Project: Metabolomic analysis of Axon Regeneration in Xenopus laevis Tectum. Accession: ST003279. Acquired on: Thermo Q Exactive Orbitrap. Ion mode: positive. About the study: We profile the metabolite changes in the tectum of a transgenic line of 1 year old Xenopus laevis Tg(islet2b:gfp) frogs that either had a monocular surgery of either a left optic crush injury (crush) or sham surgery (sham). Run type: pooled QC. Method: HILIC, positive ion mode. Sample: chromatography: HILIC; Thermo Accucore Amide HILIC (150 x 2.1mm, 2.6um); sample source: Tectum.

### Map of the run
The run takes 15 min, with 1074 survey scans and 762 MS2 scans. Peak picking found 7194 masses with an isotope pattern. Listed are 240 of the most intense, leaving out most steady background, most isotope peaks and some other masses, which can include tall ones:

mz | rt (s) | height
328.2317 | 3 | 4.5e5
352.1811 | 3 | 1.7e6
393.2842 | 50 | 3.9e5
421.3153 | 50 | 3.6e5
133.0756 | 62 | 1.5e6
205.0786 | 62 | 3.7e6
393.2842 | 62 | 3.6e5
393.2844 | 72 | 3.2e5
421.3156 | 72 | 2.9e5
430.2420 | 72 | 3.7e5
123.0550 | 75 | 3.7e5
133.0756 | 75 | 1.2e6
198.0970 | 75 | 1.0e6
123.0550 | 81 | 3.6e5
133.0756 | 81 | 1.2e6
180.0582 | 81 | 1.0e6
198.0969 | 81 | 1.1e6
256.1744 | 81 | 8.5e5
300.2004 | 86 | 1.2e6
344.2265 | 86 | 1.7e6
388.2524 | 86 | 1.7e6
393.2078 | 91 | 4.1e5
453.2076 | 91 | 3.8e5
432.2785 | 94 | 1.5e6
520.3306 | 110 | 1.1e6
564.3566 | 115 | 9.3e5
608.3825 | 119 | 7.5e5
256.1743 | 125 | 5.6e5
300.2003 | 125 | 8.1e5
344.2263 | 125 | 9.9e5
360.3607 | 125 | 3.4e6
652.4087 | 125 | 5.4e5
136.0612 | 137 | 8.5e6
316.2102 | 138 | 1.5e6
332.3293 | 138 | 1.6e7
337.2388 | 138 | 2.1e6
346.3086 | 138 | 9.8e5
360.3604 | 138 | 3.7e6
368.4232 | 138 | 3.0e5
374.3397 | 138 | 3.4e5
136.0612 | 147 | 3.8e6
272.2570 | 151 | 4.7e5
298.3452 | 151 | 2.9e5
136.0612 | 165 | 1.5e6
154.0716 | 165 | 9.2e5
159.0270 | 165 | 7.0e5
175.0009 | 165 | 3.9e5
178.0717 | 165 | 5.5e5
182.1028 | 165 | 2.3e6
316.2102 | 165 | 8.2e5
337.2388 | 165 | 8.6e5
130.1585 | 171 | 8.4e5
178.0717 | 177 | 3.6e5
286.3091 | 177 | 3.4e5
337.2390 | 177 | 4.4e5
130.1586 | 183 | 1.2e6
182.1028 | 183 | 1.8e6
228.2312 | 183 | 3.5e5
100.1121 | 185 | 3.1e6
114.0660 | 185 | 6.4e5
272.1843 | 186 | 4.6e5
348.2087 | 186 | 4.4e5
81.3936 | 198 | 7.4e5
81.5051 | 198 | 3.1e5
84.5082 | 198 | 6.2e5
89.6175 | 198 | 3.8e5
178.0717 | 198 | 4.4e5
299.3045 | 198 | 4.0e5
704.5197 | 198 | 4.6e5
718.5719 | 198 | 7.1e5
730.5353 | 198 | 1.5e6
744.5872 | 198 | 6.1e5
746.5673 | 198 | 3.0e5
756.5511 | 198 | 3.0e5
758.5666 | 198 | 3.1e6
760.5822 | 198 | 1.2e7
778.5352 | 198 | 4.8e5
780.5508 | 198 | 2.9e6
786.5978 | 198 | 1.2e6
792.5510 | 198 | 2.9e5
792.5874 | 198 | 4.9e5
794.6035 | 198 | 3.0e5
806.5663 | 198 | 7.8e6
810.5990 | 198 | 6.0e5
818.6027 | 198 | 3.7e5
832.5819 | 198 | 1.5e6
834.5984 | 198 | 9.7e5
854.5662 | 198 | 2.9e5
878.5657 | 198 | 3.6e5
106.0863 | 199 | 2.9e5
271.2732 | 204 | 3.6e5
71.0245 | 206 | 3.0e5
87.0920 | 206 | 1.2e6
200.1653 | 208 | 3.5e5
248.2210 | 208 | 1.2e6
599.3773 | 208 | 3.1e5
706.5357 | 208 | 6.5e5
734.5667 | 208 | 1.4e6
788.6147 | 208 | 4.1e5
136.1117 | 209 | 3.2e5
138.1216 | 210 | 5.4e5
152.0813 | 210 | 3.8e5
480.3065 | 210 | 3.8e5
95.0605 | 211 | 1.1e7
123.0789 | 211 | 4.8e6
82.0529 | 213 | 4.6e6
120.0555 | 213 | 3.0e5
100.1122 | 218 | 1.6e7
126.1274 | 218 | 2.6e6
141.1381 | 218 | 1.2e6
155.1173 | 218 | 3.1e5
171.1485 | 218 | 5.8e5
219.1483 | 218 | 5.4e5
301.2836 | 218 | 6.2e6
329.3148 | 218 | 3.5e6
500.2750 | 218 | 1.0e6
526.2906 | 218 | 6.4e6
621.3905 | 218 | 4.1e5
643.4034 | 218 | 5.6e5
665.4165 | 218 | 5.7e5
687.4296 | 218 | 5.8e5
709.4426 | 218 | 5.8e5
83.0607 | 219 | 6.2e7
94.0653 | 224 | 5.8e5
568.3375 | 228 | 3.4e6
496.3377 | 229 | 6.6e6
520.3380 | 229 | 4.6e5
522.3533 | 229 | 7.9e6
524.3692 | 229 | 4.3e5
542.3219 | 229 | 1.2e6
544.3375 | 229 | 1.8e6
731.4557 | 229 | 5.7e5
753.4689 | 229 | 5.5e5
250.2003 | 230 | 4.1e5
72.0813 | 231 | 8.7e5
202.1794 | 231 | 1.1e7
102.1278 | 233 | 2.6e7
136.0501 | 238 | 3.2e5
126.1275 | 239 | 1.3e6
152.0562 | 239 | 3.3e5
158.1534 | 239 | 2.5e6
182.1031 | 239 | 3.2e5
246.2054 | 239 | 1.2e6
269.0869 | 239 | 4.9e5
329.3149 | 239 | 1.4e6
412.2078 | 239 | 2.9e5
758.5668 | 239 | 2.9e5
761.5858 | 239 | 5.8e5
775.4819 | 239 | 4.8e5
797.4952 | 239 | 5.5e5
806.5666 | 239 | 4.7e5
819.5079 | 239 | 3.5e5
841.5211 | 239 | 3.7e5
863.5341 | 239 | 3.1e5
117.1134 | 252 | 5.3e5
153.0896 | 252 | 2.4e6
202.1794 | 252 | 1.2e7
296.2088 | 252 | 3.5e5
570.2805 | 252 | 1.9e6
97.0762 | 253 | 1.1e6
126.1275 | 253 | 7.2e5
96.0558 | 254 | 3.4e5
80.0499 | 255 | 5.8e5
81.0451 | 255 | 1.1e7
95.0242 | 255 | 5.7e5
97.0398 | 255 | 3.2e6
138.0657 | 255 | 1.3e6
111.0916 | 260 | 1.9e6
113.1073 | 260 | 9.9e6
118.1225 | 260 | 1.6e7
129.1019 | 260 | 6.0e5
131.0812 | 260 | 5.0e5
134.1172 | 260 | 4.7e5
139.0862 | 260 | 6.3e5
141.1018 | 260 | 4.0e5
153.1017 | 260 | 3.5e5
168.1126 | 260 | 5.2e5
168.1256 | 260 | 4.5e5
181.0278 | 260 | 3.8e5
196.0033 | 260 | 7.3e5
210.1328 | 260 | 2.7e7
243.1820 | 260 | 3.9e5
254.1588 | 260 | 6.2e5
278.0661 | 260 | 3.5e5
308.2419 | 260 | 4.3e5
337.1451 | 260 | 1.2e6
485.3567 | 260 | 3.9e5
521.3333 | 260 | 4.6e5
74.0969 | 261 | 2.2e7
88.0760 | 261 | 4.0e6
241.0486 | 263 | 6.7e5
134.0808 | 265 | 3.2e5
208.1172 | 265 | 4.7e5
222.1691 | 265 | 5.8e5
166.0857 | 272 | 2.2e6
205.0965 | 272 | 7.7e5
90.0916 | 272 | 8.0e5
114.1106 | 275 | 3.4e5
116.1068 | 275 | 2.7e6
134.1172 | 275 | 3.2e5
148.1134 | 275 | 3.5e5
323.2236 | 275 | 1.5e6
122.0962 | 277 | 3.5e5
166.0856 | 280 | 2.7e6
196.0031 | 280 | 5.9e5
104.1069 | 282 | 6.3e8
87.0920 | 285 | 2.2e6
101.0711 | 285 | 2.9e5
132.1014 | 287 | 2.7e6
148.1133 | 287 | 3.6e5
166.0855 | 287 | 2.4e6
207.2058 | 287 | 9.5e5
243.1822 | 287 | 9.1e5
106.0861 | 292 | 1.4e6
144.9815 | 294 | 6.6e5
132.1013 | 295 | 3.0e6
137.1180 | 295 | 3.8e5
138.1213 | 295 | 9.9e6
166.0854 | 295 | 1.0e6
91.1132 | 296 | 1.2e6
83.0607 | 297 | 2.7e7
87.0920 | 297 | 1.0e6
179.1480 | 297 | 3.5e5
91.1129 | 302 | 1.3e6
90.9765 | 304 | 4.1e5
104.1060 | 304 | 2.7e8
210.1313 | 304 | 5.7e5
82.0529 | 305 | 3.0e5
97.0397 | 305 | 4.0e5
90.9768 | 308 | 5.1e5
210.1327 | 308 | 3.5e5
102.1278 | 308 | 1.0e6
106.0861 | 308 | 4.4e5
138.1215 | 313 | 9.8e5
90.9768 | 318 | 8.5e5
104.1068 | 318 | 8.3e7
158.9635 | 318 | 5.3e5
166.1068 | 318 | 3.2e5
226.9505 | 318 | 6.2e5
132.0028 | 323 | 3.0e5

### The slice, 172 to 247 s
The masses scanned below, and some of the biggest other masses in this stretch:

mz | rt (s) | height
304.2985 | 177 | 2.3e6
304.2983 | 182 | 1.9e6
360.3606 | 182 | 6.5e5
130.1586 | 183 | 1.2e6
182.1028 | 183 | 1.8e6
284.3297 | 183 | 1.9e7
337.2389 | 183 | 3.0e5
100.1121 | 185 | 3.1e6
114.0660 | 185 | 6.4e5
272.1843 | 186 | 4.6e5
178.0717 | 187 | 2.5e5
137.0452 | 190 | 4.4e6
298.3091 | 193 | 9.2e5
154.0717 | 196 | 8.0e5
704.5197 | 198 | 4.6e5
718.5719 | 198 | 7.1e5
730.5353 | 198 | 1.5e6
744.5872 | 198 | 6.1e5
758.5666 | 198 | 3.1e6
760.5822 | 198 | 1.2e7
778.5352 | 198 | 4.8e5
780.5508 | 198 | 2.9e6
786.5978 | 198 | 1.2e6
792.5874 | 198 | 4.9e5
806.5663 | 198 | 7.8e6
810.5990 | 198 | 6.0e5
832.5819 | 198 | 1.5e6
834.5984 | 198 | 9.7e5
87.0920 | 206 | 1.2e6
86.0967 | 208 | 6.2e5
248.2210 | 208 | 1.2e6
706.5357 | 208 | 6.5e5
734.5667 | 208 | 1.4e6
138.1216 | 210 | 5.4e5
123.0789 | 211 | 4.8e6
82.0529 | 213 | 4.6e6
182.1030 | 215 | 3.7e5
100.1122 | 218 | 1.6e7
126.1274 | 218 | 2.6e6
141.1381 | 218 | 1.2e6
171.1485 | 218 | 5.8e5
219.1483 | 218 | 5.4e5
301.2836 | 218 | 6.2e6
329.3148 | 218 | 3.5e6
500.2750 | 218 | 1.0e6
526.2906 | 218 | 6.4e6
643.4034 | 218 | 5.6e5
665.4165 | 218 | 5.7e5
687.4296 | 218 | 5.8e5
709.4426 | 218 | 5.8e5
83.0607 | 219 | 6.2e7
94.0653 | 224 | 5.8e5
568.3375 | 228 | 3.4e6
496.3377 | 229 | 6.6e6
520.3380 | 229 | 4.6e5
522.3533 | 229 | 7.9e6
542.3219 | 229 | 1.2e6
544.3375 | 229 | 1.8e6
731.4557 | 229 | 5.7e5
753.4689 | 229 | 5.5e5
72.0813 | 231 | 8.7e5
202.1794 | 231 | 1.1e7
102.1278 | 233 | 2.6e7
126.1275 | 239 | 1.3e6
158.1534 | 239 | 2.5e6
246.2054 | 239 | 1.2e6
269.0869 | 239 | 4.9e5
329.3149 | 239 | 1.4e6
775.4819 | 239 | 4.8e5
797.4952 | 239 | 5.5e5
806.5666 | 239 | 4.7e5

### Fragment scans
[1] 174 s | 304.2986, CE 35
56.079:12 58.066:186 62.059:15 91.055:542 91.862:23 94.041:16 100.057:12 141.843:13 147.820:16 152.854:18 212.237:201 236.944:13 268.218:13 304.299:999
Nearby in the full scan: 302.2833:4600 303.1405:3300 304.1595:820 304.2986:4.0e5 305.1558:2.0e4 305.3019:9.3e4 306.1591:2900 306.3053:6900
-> Benzododecinium, CCCCCCCCCCCC[N+](C)(C)Cc1ccccc1 or a close isomer (C21H38N, [M]+). (p = 0.96).
Annotated peaks:
  304.299 precursor
  212.237 C14H30N+ (loss of C7H8)
  91.055 C7H7+
  58.066 C3H8N+

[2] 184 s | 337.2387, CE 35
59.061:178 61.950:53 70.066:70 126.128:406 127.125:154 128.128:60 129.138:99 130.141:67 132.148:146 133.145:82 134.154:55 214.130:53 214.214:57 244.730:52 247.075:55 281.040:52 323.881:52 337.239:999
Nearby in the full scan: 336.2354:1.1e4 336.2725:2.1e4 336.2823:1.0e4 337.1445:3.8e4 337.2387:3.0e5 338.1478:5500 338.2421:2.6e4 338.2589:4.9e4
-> Fragments with one fitting formula: 133.145 C5H17N4+, 126.128 C8H16N+.

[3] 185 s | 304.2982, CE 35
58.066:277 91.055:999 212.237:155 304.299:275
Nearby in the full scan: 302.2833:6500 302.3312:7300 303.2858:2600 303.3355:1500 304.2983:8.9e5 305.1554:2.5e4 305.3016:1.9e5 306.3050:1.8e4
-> Benzododecinium, CCCCCCCCCCCC[N+](C)(C)Cc1ccccc1 or a close isomer (C21H38N, [M]+). (p = 0.97). Likely class: Benzene and substituted derivatives.
Annotated peaks:
  304.299 precursor
  212.237 C14H30N+ (loss of C7H8)
  91.055 C7H7+
  58.066 C3H8N+

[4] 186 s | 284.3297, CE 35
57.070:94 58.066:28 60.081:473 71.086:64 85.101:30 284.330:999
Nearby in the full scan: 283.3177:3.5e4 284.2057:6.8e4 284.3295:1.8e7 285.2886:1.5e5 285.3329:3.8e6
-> Ion C19H42N+, likely [M]+ of C19H42N; structure open. (p = 1.00). Likely class: Organonitrogen compounds.
Structure candidates for C19H42N [M]+, most likely first:
  cetrimonium, CCCCCCCCCCCCCCCC[N+](C)(C)C: 14%
  other: 86%
Annotated peaks:
  284.330 precursor
  85.101 C6H13+ (loss of C13H29N)
  71.086 C5H11+
  60.081 C3H10N+
  58.066 C3H8N+
  57.070 C4H9+

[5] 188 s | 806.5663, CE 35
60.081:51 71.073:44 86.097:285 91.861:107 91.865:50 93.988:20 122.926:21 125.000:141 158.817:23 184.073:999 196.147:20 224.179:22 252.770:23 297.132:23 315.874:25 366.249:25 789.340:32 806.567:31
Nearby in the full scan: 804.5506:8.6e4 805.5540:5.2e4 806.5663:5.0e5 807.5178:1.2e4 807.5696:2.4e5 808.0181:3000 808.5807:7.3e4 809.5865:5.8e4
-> [M+H]+ of PC 38:6, C46H80NO8P (rule-based lipid annotation). Only the total of carbons and double bonds is known.
Annotated peaks:
  806.567 precursor
  184.073 C5H15NO4P+
  125.000 C2H6O4P+
  86.097 C5H12N+
  60.081 C3H10N+

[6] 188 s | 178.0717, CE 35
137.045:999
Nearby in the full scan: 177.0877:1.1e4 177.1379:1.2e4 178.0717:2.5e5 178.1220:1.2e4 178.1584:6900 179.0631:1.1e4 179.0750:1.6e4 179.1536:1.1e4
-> The ion is C7H8N5O+. (p = 0.92).
Annotated peaks:
  137.045 C5H5N4O+ (loss of C2H3N)

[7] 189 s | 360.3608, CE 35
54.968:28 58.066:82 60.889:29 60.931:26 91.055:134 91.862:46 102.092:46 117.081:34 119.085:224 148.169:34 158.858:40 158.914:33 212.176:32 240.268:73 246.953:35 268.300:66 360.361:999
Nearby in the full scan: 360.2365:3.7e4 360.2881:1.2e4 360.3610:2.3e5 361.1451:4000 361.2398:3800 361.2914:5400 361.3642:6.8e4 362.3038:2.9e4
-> Fragments with one fitting formula: 119.085 C9H11+, 102.092 C5H12NO+, 91.055 C7H7+.

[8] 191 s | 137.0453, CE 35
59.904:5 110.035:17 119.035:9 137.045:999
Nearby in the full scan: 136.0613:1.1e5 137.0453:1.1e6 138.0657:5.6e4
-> Likely Allopurinol, Oc1ncnc2n[nH]cc12 or a close isomer (C5H4N4O, [M+H]+). (p = 0.81). Likely class: Pyrazolopyrimidines.
Structure candidates for C5H4N4O [M+H]+, most likely first:
  Allopurinol, Oc1ncnc2n[nH]cc12: 32%
  Hypoxanthine, Oc1ncnc2nc[nH]c12: 7%
  other: 61%
Annotated peaks:
  137.045 precursor
  119.035 C5H3N4+ (loss of H2O)
  110.035 C4H4N3O+ (loss of HCN)

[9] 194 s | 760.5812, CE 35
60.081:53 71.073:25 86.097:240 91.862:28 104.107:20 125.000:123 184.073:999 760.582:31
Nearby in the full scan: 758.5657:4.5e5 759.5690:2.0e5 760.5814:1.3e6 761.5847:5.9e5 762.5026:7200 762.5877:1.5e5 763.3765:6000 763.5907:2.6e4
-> phosphatidylcholine; PC 34:1; C42H82NO8P; [M+H]+.
Annotated peaks:
  760.582 precursor
  184.073 C5H15NO4P+
  125.000 C2H6O4P+
  86.097 C5H12N+
  60.081 C3H10N+

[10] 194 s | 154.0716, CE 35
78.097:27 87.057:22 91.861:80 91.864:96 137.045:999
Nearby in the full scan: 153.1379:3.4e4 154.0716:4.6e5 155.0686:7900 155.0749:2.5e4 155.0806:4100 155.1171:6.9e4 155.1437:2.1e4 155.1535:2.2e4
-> Tentatively Allopurinol, Oc1ncnc2n[nH]cc12 (C5H4N4O, [M+NH4]+). Another ion of the same compound would help confirm this. (p = 0.56).
Annotated peaks:
  137.045 C5H5N4O+ (loss of NH3)

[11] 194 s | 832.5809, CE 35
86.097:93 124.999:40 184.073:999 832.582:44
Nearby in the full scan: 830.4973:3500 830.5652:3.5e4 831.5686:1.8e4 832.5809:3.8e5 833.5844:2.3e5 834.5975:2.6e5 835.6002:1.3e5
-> Ion C48H83NO8P+, likely [M+H]+ of C48H82NO8P; structure open. (p = 1.00). Likely class: Glycerophospholipids.
Annotated peaks:
  832.582 precursor
  184.073 C5H15NO4P+
  86.097 C5H12N+

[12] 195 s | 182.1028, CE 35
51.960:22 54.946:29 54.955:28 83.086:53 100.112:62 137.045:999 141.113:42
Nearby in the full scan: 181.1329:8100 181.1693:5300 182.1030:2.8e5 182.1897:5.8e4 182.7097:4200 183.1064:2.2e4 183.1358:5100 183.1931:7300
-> Mass differences fit C2H7N to 137.045. Fragments with one fitting formula: 137.045 C5H5N4O+.

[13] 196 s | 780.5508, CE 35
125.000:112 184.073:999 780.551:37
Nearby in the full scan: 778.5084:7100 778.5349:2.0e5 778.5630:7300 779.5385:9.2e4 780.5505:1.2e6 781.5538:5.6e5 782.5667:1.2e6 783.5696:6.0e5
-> Tentative composition C42H80NNaO8P+. (p = 0.89) Likely class: Glycerophospholipids. Another ion of the same compound would help confirm this.

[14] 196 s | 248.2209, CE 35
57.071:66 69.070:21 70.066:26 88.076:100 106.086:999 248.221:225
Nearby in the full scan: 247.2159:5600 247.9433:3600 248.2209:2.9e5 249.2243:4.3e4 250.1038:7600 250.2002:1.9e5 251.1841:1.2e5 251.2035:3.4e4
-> Ion C13H30NO3+, likely [M+H]+ of C13H29NO3; structure open. (p = 0.82). Likely class: Organonitrogen compounds.
Annotated peaks:
  248.221 precursor
  106.086 C4H12NO2+ (loss of C9H18O)
  88.076 C4H10NO+ (loss of C9H20O2)
  57.071 C4H9+ (loss of C9H21NO3)

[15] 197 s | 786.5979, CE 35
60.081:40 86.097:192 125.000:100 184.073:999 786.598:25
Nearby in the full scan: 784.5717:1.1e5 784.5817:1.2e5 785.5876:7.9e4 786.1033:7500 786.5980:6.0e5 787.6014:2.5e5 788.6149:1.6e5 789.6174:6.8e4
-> phosphatidylcholine; PC 36:2; C44H84NO8P; [M+H]+.
Annotated peaks:
  786.598 precursor
  184.073 C5H15NO4P+
  125.000 C2H6O4P+
  86.097 C5H12N+

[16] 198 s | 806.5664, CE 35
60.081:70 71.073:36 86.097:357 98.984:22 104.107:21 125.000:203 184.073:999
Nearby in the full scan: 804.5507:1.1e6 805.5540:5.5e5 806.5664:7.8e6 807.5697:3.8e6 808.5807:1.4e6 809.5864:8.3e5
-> Lipid: PC 38:6 (C46H80NO8P, [M+H]+). Sum composition; the individual chains are not resolved.
Annotated peaks:
  184.073 C5H15NO4P+
  125.000 C2H6O4P+
  86.097 C5H12N+
  60.081 C3H10N+

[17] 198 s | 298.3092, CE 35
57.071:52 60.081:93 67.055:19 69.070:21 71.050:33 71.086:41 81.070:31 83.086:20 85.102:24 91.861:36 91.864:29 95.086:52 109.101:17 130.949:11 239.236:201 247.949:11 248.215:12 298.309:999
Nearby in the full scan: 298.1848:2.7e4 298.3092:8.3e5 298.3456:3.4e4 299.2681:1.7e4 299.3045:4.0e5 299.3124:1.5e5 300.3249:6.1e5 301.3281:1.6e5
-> Ion C19H40NO+, likely [M]+ of C19H40NO; structure open. (p = 0.74).
Structure candidates for C19H40NO [M]+, most likely first:
  CCCCCCCCCCCCC(=O)CCC[N+](C)(C)C (in silico): 15%
  trimethyl(5-oxohexadecyl)azanium, CCCCCCCCCCCC(=O)CCCC[N+](C)(C)C: 5%
  other: 80%
Annotated peaks:
  298.309 precursor
  239.236 C16H31O+ (loss of C3H9N)
  109.101 C8H13+
  95.086 C7H11+
  85.102 C6H13+
  83.086 C6H11+
  81.070 C6H9+
  71.086 C5H11+
  71.050 C4H7O+
  69.070 C5H9+
  67.055 C5H7+
  60.081 C3H10N+
  57.071 C4H9+

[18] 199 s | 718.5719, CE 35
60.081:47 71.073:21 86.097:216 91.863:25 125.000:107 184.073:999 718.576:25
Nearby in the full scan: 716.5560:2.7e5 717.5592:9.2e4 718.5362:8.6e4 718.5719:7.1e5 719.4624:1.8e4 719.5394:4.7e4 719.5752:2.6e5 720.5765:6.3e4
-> ether phosphatidylcholine; PC O-32:1; C40H80NO7P; [M+H]+.
Annotated peaks:
  718.576 precursor
  184.073 C5H15NO4P+
  125.000 C2H6O4P+
  86.097 C5H12N+
  60.081 C3H10N+

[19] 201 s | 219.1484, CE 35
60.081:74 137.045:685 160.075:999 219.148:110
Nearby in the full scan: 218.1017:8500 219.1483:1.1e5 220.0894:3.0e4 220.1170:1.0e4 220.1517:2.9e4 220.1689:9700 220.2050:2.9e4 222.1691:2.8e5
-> The ion is C13H19N2O+. (p = 1.00). Likely class: Indoles and derivatives.
Annotated peaks:
  219.148 precursor
  160.075 C10H10NO+ (loss of C3H9N)
  60.081 C3H10N+ (loss of C10H9NO)

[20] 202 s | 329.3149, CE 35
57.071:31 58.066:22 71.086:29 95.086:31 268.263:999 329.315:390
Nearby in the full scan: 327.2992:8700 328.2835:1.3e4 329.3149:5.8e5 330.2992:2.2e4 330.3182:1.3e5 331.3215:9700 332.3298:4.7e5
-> Likely N,N-dimethyl-3-(tetradecanoylamino)propan-1-amine oxide, CCCCCCCCCCCCCC(=O)NCCC[N+](C)(C)[O-] or a close isomer (C19H40N2O2, [M+H]+). (p = 0.77). Likely class: Fatty Acyls.
Annotated peaks:
  329.315 precursor
  268.263 C17H34NO+ (loss of C2H7NO)

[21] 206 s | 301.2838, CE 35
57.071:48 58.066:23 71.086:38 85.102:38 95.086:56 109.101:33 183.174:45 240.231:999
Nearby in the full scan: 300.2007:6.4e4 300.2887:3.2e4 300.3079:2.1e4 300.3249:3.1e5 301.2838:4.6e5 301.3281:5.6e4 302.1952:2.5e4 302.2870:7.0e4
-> Likely lauramidopropyl dimethylamine oxide, CCCCCCCCCCCC(=O)NCCC[N+](C)(C)[O-] or a close isomer (C17H36N2O2, [M+H]+). (p = 0.77). Likely class: Fatty Acyls.
Annotated peaks:
  240.231 C15H30NO+ (loss of C2H7NO)
  183.174 C12H23O+ (loss of C5H14N2O)
  95.086 C7H11+
  57.071 C4H9+

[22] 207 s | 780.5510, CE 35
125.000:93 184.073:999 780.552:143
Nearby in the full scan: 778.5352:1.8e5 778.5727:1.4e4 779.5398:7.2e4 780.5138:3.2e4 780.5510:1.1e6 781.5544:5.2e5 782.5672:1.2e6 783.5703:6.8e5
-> Tentative composition C42H80NNaO8P+. Another ion of the same compound would help confirm this. (p = 0.77)

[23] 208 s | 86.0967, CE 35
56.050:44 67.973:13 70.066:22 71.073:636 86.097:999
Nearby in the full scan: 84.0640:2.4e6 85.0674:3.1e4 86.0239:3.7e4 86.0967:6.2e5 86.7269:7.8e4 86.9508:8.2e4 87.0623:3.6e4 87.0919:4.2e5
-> Tentative composition C5H12N+. (p = 0.84).
Structure candidates, most likely first:
  n,n,n-trimethylethenaminium, C=C[N+](C)(C)C as [M]+: 17%
  diethyl(methanidylidene)azanium, [CH-]=[N+](CC)CC as [M+H]+: 7%
  N-ethenyl-N-methylethanamine, C=CN(C)CC as [M+H]+: 3%
  other: 73%
Annotated peaks:
  86.097 precursor
  56.050 C3H6N+ (loss of C2H6)

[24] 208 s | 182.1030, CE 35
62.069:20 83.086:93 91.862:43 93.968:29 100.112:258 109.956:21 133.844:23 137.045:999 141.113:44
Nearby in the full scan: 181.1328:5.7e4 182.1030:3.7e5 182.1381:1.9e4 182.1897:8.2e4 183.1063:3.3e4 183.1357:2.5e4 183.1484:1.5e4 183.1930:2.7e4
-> Mass differences fit C2H7N to 137.045. Fragments with one fitting formula: 137.045 C5H5N4O+.

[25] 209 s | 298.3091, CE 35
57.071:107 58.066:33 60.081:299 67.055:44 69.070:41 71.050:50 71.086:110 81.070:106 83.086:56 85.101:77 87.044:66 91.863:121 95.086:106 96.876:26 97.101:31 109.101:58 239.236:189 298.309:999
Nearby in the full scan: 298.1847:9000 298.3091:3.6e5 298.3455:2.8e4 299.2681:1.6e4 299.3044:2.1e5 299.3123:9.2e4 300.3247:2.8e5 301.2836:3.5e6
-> Ion C19H40NO+, likely [M]+ of C19H40NO; structure open. (p = 0.74).
Structure candidates for C19H40NO [M]+, most likely first:
  CCCCCCCCCCCCC(=O)CCC[N+](C)(C)C (in silico): 15%
  trimethyl(5-oxohexadecyl)azanium, CCCCCCCCCCCC(=O)CCCC[N+](C)(C)C: 5%
  other: 80%
Annotated peaks:
  298.309 precursor
  239.236 C16H31O+ (loss of C3H9N)
  109.101 C8H13+
  97.101 C7H13+
  95.086 C7H11+
  85.101 C6H13+
  83.086 C6H11+
  81.070 C6H9+
  71.086 C5H11+
  71.050 C4H7O+
  69.070 C5H9+
  67.055 C5H7+
  60.081 C3H10N+
  58.066 C3H8N+
  57.071 C4H9+

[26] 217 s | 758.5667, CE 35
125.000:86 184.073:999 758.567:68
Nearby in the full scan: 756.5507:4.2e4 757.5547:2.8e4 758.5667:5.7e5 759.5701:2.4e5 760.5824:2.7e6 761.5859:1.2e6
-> Lipid PC 34:2 (C42H80NO8P, [M+H]+); chains and positions are not fixed. (p = 0.95).
Annotated peaks:
  758.567 precursor
  184.073 C5H15NO4P+
  125.000 C2H6O4P+

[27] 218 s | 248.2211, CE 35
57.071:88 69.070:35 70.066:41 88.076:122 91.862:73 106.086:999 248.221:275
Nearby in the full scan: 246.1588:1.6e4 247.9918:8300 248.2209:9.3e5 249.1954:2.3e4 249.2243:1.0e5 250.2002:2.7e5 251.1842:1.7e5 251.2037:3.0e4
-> Ion C13H30NO3+, likely [M+H]+ of C13H29NO3; structure open. (p = 0.82). Likely class: Organonitrogen compounds.
Annotated peaks:
  248.221 precursor
  106.086 C4H12NO2+ (loss of C9H18O)
  88.076 C4H10NO+ (loss of C9H20O2)
  70.066 C4H8N+
  57.071 C4H9+ (loss of C9H21NO3)

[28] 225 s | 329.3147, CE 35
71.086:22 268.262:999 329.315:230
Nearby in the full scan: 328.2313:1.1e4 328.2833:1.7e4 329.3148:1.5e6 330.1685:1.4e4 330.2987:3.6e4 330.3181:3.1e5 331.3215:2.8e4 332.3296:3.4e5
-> Likely N,N-dimethyl-3-(tetradecanoylamino)propan-1-amine oxide, CCCCCCCCCCCCCC(=O)NCCC[N+](C)(C)[O-] or a close isomer (C19H40N2O2, [M+H]+). (p = 0.78). Likely class: Fatty Acyls.
Annotated peaks:
  329.315 precursor
  268.262 C17H34NO+ (loss of C2H7NO)

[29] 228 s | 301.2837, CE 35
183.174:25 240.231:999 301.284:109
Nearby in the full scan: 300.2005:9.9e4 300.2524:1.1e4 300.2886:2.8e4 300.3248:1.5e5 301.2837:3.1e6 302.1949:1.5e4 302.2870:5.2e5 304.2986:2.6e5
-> Likely lauramidopropyl dimethylamine oxide, CCCCCCCCCCCC(=O)NCCC[N+](C)(C)[O-] or a close isomer (C17H36N2O2, [M+H]+). (p = 0.77). Likely class: Fatty Acyls.
Annotated peaks:
  301.284 precursor
  240.231 C15H30NO+ (loss of C2H7NO)

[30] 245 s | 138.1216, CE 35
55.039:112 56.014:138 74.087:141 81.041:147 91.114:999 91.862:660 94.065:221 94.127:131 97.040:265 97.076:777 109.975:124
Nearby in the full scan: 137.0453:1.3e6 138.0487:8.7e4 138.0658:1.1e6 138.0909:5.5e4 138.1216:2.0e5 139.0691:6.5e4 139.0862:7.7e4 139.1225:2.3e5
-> Not annotated. The spectrum may be mixed.

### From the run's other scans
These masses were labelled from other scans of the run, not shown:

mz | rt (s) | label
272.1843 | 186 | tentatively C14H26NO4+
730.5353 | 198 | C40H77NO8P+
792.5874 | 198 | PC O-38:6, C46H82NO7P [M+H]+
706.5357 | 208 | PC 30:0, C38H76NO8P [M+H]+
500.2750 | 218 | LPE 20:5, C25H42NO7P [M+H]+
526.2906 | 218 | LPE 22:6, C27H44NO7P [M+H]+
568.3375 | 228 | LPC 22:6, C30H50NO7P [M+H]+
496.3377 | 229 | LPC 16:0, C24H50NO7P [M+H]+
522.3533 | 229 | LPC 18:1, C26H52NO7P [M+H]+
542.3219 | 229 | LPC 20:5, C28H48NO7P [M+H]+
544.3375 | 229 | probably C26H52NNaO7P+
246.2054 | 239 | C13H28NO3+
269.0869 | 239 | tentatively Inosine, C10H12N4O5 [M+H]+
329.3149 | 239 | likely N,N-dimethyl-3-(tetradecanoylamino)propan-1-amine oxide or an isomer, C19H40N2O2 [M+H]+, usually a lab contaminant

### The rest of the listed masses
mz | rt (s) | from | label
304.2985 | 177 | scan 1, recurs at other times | Benzododecinium or an isomer, C21H38N [M]+, usually a lab contaminant (perhaps background, or a peak's tail)
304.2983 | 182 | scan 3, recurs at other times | Benzododecinium or an isomer, C21H38N [M]+, usually a lab contaminant (perhaps background, or a peak's tail)
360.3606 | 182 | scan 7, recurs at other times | unknown (perhaps background, or a peak's tail)
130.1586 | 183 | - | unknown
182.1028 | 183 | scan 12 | unknown
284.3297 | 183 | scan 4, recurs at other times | probably C19H42N [M]+ (perhaps background, or a peak's tail)
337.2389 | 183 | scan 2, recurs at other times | unknown (perhaps background, or a peak's tail)
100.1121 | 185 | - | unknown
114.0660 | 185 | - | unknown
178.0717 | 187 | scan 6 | C7H8N5O+
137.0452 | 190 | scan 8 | likely Allopurinol or an isomer, C5H4N4O [M+H]+
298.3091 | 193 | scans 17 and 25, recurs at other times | probably C19H40NO [M]+ (perhaps background, or a peak's tail)
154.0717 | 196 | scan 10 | tentatively Allopurinol, C5H4N4O [M+NH4]+
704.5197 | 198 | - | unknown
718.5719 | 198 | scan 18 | PC O-32:1, C40H80NO7P [M+H]+
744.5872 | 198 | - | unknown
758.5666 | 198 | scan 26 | PC 34:2, C42H80NO8P [M+H]+
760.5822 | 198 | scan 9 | PC 34:1, C42H82NO8P [M+H]+
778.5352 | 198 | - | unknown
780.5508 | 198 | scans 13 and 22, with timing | probably [M+Na]+ of the molecule that gives 758.5666 (PC 34:2)
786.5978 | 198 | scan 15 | PC 36:2, C44H84NO8P [M+H]+
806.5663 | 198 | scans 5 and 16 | PC 38:6, C46H80NO8P [M+H]+
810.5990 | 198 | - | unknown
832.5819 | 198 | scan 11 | probably C48H82NO8P [M+H]+
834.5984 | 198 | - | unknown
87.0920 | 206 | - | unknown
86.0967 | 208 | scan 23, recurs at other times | tentatively C5H12N+ (perhaps background, or a peak's tail)
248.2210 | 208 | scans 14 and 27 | probably C13H29NO3 [M+H]+
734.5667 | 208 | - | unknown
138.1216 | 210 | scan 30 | unknown
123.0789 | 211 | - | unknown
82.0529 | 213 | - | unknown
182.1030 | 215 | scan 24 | unknown
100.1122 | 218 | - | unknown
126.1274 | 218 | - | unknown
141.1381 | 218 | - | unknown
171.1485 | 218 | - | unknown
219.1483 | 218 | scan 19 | C13H19N2O+
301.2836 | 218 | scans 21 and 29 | likely lauramidopropyl dimethylamine oxide or an isomer, C17H36N2O2 [M+H]+, usually a lab contaminant
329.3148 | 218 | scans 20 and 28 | likely N,N-dimethyl-3-(tetradecanoylamino)propan-1-amine oxide or an isomer, C19H40N2O2 [M+H]+, usually a lab contaminant
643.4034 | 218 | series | likely an ethoxylated polymer, one of a series 44.026 Da apart in neutral mass
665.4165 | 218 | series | likely an ethoxylated polymer, one of a series 44.026 Da apart in neutral mass
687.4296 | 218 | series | likely an ethoxylated polymer, one of a series 44.026 Da apart in neutral mass
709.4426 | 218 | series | likely an ethoxylated polymer, one of a series 44.026 Da apart in neutral mass
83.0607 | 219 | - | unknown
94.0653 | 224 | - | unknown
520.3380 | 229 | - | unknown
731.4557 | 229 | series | likely an ethoxylated polymer, one of a series 44.026 Da apart in neutral mass
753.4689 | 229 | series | likely an ethoxylated polymer, one of a series 44.026 Da apart in neutral mass
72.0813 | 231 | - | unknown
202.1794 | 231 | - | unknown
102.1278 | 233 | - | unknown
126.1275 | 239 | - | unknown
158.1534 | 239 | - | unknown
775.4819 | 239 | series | likely an ethoxylated polymer, one of a series 44.026 Da apart in neutral mass
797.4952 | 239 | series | likely an ethoxylated polymer, one of a series 44.026 Da apart in neutral mass
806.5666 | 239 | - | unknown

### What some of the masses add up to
- At 198 s, 2 masses probably come from one molecule, PC 34:2 (C42H80NO8P): 758.5666 [M+H]+ and 780.5508 [M+Na]+.